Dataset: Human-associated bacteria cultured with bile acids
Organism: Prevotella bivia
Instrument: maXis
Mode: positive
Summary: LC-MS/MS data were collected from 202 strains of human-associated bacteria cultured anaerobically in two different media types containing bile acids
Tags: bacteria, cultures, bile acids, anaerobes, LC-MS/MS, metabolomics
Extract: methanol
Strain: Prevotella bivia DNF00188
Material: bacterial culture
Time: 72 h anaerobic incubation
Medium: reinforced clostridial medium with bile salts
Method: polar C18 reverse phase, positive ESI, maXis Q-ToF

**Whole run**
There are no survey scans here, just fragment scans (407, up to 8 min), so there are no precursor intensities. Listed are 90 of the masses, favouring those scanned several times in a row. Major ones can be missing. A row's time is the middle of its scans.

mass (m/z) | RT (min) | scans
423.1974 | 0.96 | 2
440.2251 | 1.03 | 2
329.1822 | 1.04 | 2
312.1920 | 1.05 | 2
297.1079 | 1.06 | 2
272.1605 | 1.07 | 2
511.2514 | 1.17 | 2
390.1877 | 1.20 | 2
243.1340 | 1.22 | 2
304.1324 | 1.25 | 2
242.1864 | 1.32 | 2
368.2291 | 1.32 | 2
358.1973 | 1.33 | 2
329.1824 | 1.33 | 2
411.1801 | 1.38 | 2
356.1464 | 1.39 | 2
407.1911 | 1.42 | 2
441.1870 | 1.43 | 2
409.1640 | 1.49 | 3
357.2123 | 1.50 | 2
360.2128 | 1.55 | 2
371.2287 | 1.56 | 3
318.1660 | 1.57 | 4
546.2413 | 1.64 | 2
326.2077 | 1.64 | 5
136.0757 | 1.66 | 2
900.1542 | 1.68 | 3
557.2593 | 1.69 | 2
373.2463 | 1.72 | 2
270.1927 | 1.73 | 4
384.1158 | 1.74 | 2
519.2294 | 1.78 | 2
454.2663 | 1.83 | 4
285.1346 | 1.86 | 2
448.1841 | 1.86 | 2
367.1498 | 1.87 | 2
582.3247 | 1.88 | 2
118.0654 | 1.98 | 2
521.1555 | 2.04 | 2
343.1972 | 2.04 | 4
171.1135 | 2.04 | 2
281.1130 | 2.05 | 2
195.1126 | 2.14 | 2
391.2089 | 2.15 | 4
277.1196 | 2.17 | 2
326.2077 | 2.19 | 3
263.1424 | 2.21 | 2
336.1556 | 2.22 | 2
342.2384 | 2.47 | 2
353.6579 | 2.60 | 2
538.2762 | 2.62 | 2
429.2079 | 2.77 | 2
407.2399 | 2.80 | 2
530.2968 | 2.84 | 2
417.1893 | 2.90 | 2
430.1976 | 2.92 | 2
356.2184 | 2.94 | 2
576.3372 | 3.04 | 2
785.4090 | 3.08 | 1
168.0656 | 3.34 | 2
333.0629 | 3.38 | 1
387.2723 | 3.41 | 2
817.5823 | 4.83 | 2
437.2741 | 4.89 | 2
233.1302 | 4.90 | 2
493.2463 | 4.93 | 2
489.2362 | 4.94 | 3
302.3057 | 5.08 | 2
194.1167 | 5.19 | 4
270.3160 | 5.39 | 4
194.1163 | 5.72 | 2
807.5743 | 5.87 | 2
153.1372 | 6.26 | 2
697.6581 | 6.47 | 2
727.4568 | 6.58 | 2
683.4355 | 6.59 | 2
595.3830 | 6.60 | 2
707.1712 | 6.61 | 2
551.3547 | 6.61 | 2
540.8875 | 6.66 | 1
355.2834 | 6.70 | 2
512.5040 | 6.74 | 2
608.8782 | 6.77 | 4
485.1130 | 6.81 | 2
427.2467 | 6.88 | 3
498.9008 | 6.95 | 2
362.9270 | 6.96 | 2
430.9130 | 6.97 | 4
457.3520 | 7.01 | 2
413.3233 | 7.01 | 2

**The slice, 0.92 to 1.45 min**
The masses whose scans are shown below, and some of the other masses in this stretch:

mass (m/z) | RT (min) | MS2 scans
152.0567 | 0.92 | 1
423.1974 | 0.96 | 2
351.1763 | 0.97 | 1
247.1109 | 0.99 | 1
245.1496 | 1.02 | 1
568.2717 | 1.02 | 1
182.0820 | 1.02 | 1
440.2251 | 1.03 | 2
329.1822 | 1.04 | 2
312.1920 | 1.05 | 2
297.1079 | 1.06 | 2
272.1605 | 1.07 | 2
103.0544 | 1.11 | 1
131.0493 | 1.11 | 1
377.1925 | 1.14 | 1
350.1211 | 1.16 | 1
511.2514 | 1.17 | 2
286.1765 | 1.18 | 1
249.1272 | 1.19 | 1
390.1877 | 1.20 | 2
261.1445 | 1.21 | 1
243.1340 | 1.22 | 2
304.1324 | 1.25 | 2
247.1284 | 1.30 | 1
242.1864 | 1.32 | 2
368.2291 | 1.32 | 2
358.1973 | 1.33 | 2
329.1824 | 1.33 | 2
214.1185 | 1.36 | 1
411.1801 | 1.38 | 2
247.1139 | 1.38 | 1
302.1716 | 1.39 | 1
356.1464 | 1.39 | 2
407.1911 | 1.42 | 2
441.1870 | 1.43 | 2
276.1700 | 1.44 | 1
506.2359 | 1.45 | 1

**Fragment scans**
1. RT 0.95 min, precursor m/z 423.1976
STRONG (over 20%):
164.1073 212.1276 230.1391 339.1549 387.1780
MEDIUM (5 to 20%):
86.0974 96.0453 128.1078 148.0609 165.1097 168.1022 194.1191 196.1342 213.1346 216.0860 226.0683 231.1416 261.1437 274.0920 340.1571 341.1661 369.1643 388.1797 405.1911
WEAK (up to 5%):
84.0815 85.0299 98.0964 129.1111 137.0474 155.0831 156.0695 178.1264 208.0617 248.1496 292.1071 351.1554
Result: C17H31N2O10+; most likely C17H30N2O10 as [M+H]+. No structure assigned. Estimated probability 0.93.
Fragment ions:
  m/z 387.1780 C17H27N2O8+ (2 H2O lost)
  m/z 369.1643 C17H25N2O7+ (3 H2O lost)
  m/z 351.1554 C17H23N2O6+
  m/z 339.1549 C16H23N2O6+
  m/z 274.0920 C11H16NO7+
  m/z 261.1437 C11H21N2O5+
  m/z 248.1496 C11H22NO5+
  m/z 230.1391 C11H20NO4+
  m/z 216.0860 C9H14NO5+
  m/z 212.1276 C11H18NO3+
  m/z 196.1342 C11H18NO2+
  m/z 168.1022 C9H14NO2+
  m/z 164.1073 C10H14NO+
  m/z 148.0609 C5H10NO4+
  m/z 128.1078 C7H14NO+
  m/z 96.0453 C5H6NO+
  m/z 86.0974 C5H12N+
Chance of each structure for C17H30N2O10 [M+H]+:
  14% N-Fructosyl isoleucylglutamate, CCC(C)C(NCC1(O)OCC(O)C(O)C1O)C(=O)NC(CCC(=O)O)C(=O)O
  10% CC(C)CC(NCC(=O)C(O)C(O)C(O)CO)C(=O)NC(CCC(=O)O)C(=O)O (in silico)
  76% other

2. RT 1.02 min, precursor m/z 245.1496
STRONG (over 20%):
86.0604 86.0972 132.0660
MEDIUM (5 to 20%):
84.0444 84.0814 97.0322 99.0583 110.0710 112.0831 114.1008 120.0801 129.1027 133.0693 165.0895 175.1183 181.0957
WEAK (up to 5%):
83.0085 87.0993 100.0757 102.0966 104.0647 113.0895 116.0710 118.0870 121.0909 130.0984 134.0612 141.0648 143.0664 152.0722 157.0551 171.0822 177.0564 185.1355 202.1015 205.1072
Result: C11H21N2O4+; most likely C11H20N2O4 as [M+H]+. No structure assigned. Estimated probability 0.94. Likely class: Carboxylic acids and derivatives.
Fragment ions:
  m/z 132.0660 C5H10NO3+
  m/z 129.1027 C6H13N2O+
  m/z 120.0801 C8H10N+
  m/z 86.0972 C5H12N+
  m/z 86.0604 C4H8NO+
  m/z 84.0814 C5H10N+
  m/z 84.0444 C4H6NO+
Chance of each structure for C11H20N2O4 [M+H]+:
  14% isoleucyl-hydroxyproline, CCC(C)C(N)C(=O)N1CC(O)CC1C(=O)O
  14% CC(C)CC(N)C(=O)N1CC(O)CC1C(=O)O
  72% other

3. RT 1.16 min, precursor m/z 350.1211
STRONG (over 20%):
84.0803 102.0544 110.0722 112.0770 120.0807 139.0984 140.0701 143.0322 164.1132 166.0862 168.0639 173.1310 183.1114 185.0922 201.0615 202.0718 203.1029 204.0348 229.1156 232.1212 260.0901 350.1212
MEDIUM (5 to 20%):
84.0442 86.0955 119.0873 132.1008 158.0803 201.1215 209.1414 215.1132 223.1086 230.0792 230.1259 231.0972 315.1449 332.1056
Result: Ion formula probably C15H21NNaO7+. This scan alone may not settle the call. Estimated probability 0.77.
Fragment ions:
  m/z 350.1212 C15H21NNaO7+ (precursor)
  m/z 260.0901 C12H15NNaO4+ (C3H6O3 lost)
  m/z 230.0792 C11H13NNaO3+
  m/z 223.1086 C14H16NaO+
  m/z 209.1414 C12H19NO2+•
  m/z 202.0718 C8H12NO5+
  m/z 168.0639 C6H11NNaO3+
  m/z 166.0862 C9H12NO2+
  m/z 158.0803 C7H12NO3+
  m/z 143.0322 C4H8NaO4+
  m/z 140.0701 C7H10NO2+
  m/z 120.0807 C8H10N+
  m/z 102.0544 C4H8NO2+
  m/z 86.0955 C5H12N+
  m/z 84.0803 C5H10N+
  m/z 84.0442 C4H6NO+

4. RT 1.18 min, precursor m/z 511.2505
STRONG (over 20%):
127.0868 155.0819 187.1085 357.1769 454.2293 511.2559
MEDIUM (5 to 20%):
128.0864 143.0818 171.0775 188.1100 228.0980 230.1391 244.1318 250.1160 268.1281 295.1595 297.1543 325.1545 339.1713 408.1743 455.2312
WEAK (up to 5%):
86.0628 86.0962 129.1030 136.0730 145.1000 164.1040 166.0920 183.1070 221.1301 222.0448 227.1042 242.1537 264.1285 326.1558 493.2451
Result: Tentatively CC(NC(=O)C1CCCN1C(=O)CNC(=O)C1CC(O)CN1C(=O)C1CCCN1C(=O)CN)C(=O)O or a related isomer (C22H34N6O8, [M+H]+). Estimated probability 0.66.
Fragment ions:
  m/z 511.2559 C22H35N6O8+ (precursor)
  m/z 454.2293 C20H32N5O7+ (C2H3NO lost)
  m/z 357.1769 C15H25N4O6+
  m/z 339.1713 C20H23N2O3+
  m/z 325.1545 C19H21N2O3+
  m/z 242.1537 C16H20NO+
  m/z 228.0980 C9H14N3O4+
  m/z 187.1085 C8H15N2O3+
  m/z 155.0819 C7H11N2O2+
  m/z 143.0818 C6H11N2O2+
  m/z 127.0868 C6H11N2O+
  m/z 86.0962 C5H12N+

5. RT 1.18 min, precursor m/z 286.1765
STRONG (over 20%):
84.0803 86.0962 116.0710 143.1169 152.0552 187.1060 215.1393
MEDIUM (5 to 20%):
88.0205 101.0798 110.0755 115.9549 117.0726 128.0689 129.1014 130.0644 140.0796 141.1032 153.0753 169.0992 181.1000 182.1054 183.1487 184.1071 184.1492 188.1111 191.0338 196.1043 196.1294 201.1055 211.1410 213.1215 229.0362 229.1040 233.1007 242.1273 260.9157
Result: C13H24N3O4+; most likely C13H23N3O4 as [M+H]+. No structure assigned. Estimated probability 0.84.
Fragment ions:
  m/z 215.1393 C10H19N2O3+ (C3H5NO lost)
  m/z 196.1294 C6H18N3O4+ (C7H6 lost)
  m/z 183.1487 C10H19N2O+
  m/z 182.1054 C9H14N2O2+•
  m/z 141.1032 C7H13N2O+
  m/z 130.0644 C9H8N+
  m/z 129.1014 C6H13N2O+
  m/z 116.0710 C5H10NO2+
  m/z 86.0962 C5H12N+
  m/z 84.0803 C5H10N+
Chance of each structure for C13H23N3O4 [M+H]+:
  21% CC(C)CC(N)C(=O)NCC(=O)N1CCCC1C(=O)O
  11% Val-Ala-Pro, CC(NC(=O)C(N)C(C)C)C(=O)N1CCCC1C(=O)O
  10% Ile-Gly-Pro, CCC(C)C(N)C(=O)NCC(=O)N1CCCC1C(=O)O
  9% Ala-Val-Pro, CC(N)C(=O)NC(C(=O)N1CCCC1C(=O)O)C(C)C
  7% Gly-Leu-Pro, CC(C)CC(NC(=O)CN)C(=O)N1CCCC1C(=O)O
  42% other

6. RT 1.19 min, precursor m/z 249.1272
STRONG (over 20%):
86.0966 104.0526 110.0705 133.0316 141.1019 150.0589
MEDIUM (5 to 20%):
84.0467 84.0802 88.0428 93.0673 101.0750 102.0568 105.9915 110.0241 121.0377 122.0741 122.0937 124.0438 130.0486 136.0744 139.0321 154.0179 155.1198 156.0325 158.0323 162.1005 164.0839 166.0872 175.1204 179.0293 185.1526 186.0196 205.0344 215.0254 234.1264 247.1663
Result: Tentatively CSCCC(NC(=O)C(N)C(C)C)C(=O)O or a related isomer (C10H20N2O3S, [M+H]+). Estimated probability 0.58.
Fragment ions:
  m/z 166.0872 C9H12NO2+
  m/z 150.0589 C5H12NO2S+ (C5H9NO lost)
  m/z 141.1019 C7H13N2O+
  m/z 133.0316 C5H9O2S+
  m/z 110.0241 C5H4NO2+
  m/z 104.0526 C4H10NS+
  m/z 86.0966 C5H12N+
  m/z 84.0802 C5H10N+

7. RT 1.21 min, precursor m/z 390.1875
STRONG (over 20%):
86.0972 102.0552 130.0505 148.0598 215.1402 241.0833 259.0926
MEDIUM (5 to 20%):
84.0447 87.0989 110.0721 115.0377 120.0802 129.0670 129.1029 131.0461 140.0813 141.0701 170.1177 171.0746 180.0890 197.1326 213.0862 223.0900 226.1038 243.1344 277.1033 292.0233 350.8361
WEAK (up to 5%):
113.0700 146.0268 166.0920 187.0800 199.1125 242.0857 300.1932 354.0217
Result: Tentatively Glu-Leu-Glu, CC(C)CC(NC(=O)C(N)CCC(=O)O)C(=O)NC(CCC(=O)O)C(=O)O or a related isomer (C16H27N3O8, [M+H]+). Estimated probability 0.51.
Fragment ions:
  m/z 300.1932 C14H26N3O4+ (C2H2O4 lost)
  m/z 277.1033 C10H17N2O7+
  m/z 259.0926 C10H15N2O6+
  m/z 243.1344 C11H19N2O4+
  m/z 241.0833 C10H13N2O5+
  m/z 226.1038 C6H16N3O6+
  m/z 215.1402 C10H19N2O3+
  m/z 213.0862 C9H13N2O4+
  m/z 199.1125 C14H15O+
  m/z 197.1326 C15H17+
  m/z 170.1177 C9H16NO2+
  m/z 148.0598 C5H10NO4+
  m/z 141.0701 C11H9+
  m/z 140.0813 C6H10N3O+
  m/z 131.0461 C4H7N2O3+
  m/z 130.0505 C5H8NO3+
  m/z 129.1029 C6H13N2O+
  m/z 120.0802 C8H10N+
  m/z 110.0721 C5H8N3+
  m/z 102.0552 C4H8NO2+
  m/z 86.0972 C5H12N+
  m/z 84.0447 C4H6NO+

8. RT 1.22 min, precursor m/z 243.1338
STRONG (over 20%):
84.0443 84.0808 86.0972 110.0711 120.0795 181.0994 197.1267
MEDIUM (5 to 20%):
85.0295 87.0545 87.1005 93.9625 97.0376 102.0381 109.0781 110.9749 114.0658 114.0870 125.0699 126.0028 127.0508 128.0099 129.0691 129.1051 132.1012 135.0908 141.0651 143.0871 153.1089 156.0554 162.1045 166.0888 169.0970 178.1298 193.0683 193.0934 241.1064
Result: Ion formula probably C11H19N2O4+.

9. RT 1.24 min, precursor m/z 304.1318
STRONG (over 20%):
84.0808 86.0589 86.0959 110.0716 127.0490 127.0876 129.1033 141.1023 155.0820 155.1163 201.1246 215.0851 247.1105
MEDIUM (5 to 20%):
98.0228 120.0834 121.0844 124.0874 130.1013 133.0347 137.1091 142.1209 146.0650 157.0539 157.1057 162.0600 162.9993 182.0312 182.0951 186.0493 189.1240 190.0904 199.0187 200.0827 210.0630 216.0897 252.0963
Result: Ion formula probably C12H22N3O4S+. This scan alone may not settle the call. Estimated probability 0.73.
Fragment ions:
  m/z 247.1105 C10H19N2O3S+ (C2H3NO lost)
  m/z 215.0851 C9H15N2O2S+ (C3H7NO2 lost)
  m/z 200.0827 C11H10N3O+
  m/z 190.0904 C8H16NO2S+
  m/z 189.1240 C8H17N2O3+
  m/z 182.0951 C5H16N3O2S+
  m/z 155.0820 C7H11N2O2+
  m/z 141.1023 C7H13N2O+
  m/z 127.0876 C6H11N2O+
  m/z 124.0874 C6H10N3+
  m/z 120.0834 C5H14NS+
  m/z 110.0716 C5H8N3+
  m/z 98.0228 C4H4NO2+
  m/z 86.0959 C5H12N+
  m/z 84.0808 C5H10N+
Chance of each structure for C12H21N3O4S [M+H]+:
  12% Gly-Pro-Met, CSCCC(NC(=O)C1CCCN1C(=O)CN)C(=O)O
  88% other

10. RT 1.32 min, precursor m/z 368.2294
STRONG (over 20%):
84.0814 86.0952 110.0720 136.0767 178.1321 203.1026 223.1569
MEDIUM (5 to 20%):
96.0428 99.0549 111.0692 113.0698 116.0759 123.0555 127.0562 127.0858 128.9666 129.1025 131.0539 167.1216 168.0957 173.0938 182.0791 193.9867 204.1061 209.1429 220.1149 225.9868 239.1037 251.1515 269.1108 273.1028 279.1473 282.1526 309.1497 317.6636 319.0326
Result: Composition C17H30N5O4+; not identified further. Estimated probability 0.95.
Fragment ions:
  m/z 269.1108 C10H15N5O4+•
  m/z 239.1037 C11H15N2O4+
  m/z 223.1569 C13H21NO2+•
  m/z 203.1026 C8H15N2O4+
  m/z 182.0791 C7H10N4O2+•
  m/z 136.0767 C8H10NO+
  m/z 129.1025 C6H13N2O+
  m/z 127.0858 C6H11N2O+
  m/z 123.0555 C6H7N2O+
  m/z 110.0720 C5H8N3+
  m/z 99.0549 C4H7N2O+
  m/z 84.0814 C5H10N+
Chance of each structure for C17H29N5O4 [M+H]+:
  7% CCC(C)C(NC(=O)C(N)Cc1cnc[nH]1)C(=O)NC(C(=O)O)C(C)C
  6% CC(C)CC(N)C(=O)NC(Cc1cnc[nH]1)C(=O)NC(C(=O)O)C(C)C
  6% CC(C)CC(NC(=O)C(Cc1cnc[nH]1)NC(=O)C(N)C(C)C)C(=O)O
  81% other

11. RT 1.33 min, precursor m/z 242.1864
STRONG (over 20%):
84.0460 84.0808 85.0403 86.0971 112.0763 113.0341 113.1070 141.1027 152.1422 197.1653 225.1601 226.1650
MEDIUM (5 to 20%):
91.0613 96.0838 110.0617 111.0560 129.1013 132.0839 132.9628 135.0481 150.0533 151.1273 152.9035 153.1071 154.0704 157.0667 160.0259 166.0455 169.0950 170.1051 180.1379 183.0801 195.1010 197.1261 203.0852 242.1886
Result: Composition C12H24N3O2+; not identified further. Estimated probability 0.96.
Fragment ions:
  m/z 242.1886 C12H24N3O2+ (precursor)
  m/z 225.1601 C12H21N2O2+ (NH3 lost)
  m/z 197.1653 C11H21N2O+ (CH3NO lost)
  m/z 180.1379 C11H18NO+ (CH6N2O lost)
  m/z 141.1027 C7H13N2O+
  m/z 129.1013 C6H13N2O+
  m/z 113.1070 C6H13N2+
  m/z 113.0341 C4H5N2O2+
  m/z 112.0763 C6H10NO+
  m/z 111.0560 C5H7N2O+
  m/z 86.0971 C5H12N+
  m/z 85.0403 C3H5N2O+
  m/z 84.0808 C5H10N+
Chance of each structure for C12H23N3O2 [M+H]+:
  40% 3-(4-aminobutyl)-6-(2-methylpropyl)piperazine-2,5-dione, CC(C)CC1NC(=O)C(CCCCN)NC1=O
  10% 3-(4-aminobutyl)-6-[(2S)-butan-2-yl]piperazine-2,5-dione, CCC(C)C1NC(=O)C(CCCCN)NC1=O (in silico)
  50% other

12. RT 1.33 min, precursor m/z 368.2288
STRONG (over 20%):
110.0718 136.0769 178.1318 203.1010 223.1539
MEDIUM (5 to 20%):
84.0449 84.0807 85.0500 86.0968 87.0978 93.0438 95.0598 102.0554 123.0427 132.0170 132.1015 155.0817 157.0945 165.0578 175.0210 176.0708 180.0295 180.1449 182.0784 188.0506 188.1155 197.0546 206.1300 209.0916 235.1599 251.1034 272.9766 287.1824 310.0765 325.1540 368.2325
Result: Ion formula probably C17H30N5O4+. Estimated probability 0.80.
Fragment ions:
  m/z 368.2325 C17H30N5O4+ (precursor)
  m/z 251.1034 C12H15N2O4+
  m/z 209.0916 C10H13N2O3+
  m/z 180.1449 C5H18N5O2+
  m/z 180.0295 C8H6NO4+
  m/z 176.0708 C10H10NO2+
  m/z 155.0817 C7H11N2O2+
  m/z 132.1015 C6H14NO2+
  m/z 110.0718 C5H8N3+
  m/z 102.0554 C4H8NO2+
  m/z 95.0598 C5H7N2+
  m/z 86.0968 C5H12N+
  m/z 84.0807 C5H10N+
  m/z 84.0449 C4H6NO+
Chance of each structure for C17H29N5O4 [M+H]+:
  15% CCC(C)C(NC(=O)C(N)Cc1cnc[nH]1)C(=O)NC(C(=O)O)C(C)C
  5% CC(C)CC(N)C(=O)NC(Cc1cnc[nH]1)C(=O)NC(C(=O)O)C(C)C
  5% CCC(C)C(NC(=O)C(NC(=O)C(N)Cc1cnc[nH]1)C(C)C)C(=O)O
  3% CCCC(NC(=O)C(N)Cc1cnc[nH]1)C(=O)NC(C(=O)O)C(C)CC (in silico)
  72% other

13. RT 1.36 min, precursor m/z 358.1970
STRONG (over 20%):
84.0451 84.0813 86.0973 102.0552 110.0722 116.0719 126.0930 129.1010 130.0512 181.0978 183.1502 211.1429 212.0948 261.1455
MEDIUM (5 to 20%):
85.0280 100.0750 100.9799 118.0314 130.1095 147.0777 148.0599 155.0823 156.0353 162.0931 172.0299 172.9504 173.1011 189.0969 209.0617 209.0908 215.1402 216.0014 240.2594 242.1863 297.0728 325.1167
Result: Ion formula probably C16H28N3O6+. This scan alone may not settle the call. Estimated probability 0.76.
Fragment ions:
  m/z 261.1455 C11H21N2O5+ (C5H7NO lost)
  m/z 242.1863 C12H24N3O2+
  m/z 215.1402 C10H19N2O3+
  m/z 212.0948 C13H12N2O+•
  m/z 183.1502 C10H19N2O+
  m/z 181.0978 C9H13N2O2+
  m/z 155.0823 C7H11N2O2+
  m/z 148.0599 C5H10NO4+
  m/z 110.0722 C5H8N3+
  m/z 102.0552 C4H8NO2+
  m/z 100.0750 C5H10NO+
  m/z 86.0973 C5H12N+
  m/z 85.0280 C4H5O2+
  m/z 84.0813 C5H10N+
  m/z 84.0451 C4H6NO+
Chance of each structure for C16H27N3O6 [M+H]+:
  10% Pro-Ile-Glu, CCC(C)C(NC(=O)C1CCCN1)C(=O)NC(CCC(=O)O)C(=O)O
  7% Leu-Pro-Glu, CC(C)CC(N)C(=O)N1CCCC1C(=O)NC(CCC(=O)O)C(=O)O
  83% other

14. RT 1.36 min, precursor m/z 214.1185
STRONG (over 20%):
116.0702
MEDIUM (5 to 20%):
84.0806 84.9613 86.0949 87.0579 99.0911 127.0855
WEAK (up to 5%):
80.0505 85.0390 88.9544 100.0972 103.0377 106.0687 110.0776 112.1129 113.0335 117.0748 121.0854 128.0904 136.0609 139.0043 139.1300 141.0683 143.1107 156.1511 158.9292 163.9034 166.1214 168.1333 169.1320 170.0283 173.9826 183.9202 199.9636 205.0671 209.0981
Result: C9H16N3O3+; most likely C9H15N3O3 as [M+H]+. No structure assigned. Estimated probability 0.79.
Fragment ions:
  m/z 116.0702 C5H10NO2+ (C4H6N2O lost)
  m/z 99.0911 C5H11N2+
  m/z 84.0806 C5H10N+

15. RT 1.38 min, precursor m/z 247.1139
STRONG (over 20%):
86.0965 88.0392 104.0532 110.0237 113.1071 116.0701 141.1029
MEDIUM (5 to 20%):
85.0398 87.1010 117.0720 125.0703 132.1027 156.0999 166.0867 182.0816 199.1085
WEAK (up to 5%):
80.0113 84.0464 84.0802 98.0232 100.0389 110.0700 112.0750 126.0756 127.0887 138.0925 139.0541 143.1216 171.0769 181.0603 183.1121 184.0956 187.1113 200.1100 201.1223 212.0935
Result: Small ions: 132.1027 C6H14NO2+.

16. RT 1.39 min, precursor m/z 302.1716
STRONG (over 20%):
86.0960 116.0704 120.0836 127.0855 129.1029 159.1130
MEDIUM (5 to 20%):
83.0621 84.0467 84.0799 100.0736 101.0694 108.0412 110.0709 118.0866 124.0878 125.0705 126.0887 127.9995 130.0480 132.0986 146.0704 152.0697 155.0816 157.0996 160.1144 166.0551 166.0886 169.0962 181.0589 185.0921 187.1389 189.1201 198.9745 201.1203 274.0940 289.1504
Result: C13H24N3O5+; most likely C13H23N3O5 as [M+H]+. No structure assigned. Estimated probability 0.79. Likely class: Carboxylic acids and derivatives.
Fragment ions:
  m/z 185.0921 C8H13N2O3+
  m/z 159.1130 C7H15N2O2+
  m/z 155.0816 C7H11N2O2+
  m/z 152.0697 C8H10NO2+
  m/z 146.0704 C8H8N3+
  m/z 129.1029 C6H13N2O+
  m/z 125.0705 C6H9N2O+
  m/z 124.0878 C6H10N3+
  m/z 118.0866 C5H12NO2+
  m/z 116.0704 C5H10NO2+
  m/z 110.0709 C5H8N3+
  m/z 86.0960 C5H12N+
  m/z 84.0799 C5H10N+
Chance of each structure for C13H23N3O5 [M+H]+:
  14% Ser-Val-Pro, CC(C)C(NC(=O)C(N)CO)C(=O)N1CCCC1C(=O)O
  7% Val-Ser-Pro, CC(C)C(N)C(=O)NC(CO)C(=O)N1CCCC1C(=O)O
  3% CC(O)C(N)C(=O)NC(C)(C)C(=O)N1CCCC1C(=O)O (in silico)
  76% other

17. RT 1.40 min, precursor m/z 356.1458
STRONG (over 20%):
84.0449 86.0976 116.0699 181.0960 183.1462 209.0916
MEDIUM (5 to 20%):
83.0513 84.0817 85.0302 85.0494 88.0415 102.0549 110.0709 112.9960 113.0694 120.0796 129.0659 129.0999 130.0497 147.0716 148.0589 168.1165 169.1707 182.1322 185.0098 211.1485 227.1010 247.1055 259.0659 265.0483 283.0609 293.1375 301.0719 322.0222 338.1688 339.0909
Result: Ion formula probably C15H22N3O7+. This scan alone may not settle the call.

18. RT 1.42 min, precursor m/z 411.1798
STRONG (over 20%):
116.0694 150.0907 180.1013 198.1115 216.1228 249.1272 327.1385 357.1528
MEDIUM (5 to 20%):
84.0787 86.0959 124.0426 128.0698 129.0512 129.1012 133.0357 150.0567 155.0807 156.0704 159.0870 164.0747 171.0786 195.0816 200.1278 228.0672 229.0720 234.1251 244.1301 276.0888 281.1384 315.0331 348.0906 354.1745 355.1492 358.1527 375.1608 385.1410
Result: C16H31N2O8S+; most likely C16H30N2O8S as [M+H]+. No structure assigned. This scan alone may not settle the call. Estimated probability 0.83.
Fragment ions:
  m/z 358.1527 C13H28NO8S+ (C3H3N lost)
  m/z 327.1385 C15H23N2O4S+
  m/z 281.1384 C15H21O5+
  m/z 276.0888 C11H18NO5S+
  m/z 249.1272 C10H21N2O3S+
  m/z 234.1251 C14H18O3+•
  m/z 216.1228 C10H18NO4+
  m/z 200.1278 C10H18NO3+
  m/z 198.1115 C10H16NO3+
  m/z 180.1013 C10H14NO2+
  m/z 164.0747 C6H14NO2S+
  m/z 155.0807 C7H11N2O2+
  m/z 150.0907 C9H12NO+
  m/z 128.0698 C6H10NO2+
  m/z 124.0426 C3H10NO2S+
  m/z 86.0959 C5H12N+
Chance of each structure for C16H30N2O8S [M+H]+:
  8% CSCCC(NC(=O)C(NCC(=O)C(O)C(O)C(O)CO)C(C)C)C(=O)O (in silico)
  3% CSCCC(NC(=O)C(NCC1(O)OCC(O)C(O)C1O)C(C)C)C(=O)O (in silico)
  89% other

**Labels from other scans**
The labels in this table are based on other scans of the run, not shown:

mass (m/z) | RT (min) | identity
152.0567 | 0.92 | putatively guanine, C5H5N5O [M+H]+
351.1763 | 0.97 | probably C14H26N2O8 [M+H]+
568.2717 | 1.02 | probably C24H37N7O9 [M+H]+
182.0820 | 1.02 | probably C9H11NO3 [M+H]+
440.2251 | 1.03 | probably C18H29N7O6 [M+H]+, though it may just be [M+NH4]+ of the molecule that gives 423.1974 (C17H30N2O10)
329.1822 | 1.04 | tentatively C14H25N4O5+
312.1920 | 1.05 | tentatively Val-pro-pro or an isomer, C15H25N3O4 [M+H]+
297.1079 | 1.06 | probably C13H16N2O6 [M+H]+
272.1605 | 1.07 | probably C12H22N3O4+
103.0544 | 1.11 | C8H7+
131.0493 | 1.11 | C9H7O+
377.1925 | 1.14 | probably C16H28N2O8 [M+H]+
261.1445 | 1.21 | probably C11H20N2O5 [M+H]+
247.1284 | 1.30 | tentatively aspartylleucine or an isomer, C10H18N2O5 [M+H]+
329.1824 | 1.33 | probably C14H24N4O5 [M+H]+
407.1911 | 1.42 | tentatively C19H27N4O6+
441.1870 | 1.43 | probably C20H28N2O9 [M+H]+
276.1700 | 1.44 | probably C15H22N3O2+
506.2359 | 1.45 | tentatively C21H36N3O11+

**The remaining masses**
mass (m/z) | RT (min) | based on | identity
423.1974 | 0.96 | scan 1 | probably C17H30N2O10 [M+H]+
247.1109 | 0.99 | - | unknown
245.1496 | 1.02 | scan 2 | probably C11H20N2O4 [M+H]+
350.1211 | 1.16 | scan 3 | tentatively C15H21NNaO7+
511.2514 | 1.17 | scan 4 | tentatively CC(NC(=O)C1CCCN1C(=O)CNC(=O)C1CC(O)CN1C(=O)C1CCCN1C(=O)CN)C(=O)O or an isomer, C22H34N6O8 [M+H]+
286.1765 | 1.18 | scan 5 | probably C13H23N3O4 [M+H]+
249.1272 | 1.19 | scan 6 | tentatively CSCCC(NC(=O)C(N)C(C)C)C(=O)O or an isomer, C10H20N2O3S [M+H]+
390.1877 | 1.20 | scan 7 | tentatively Glu-Leu-Glu or an isomer, C16H27N3O8 [M+H]+
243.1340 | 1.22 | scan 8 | tentatively C11H19N2O4+
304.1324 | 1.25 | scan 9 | tentatively C12H22N3O4S+
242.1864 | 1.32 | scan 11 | C12H24N3O2+
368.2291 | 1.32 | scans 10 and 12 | C17H30N5O4+
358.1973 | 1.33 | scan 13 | tentatively C16H28N3O6+
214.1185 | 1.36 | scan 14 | probably C9H15N3O3 [M+H]+
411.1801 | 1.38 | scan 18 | probably C16H30N2O8S [M+H]+
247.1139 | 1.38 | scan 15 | unknown
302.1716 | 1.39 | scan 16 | probably C13H23N3O5 [M+H]+
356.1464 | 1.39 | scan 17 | tentatively C15H22N3O7+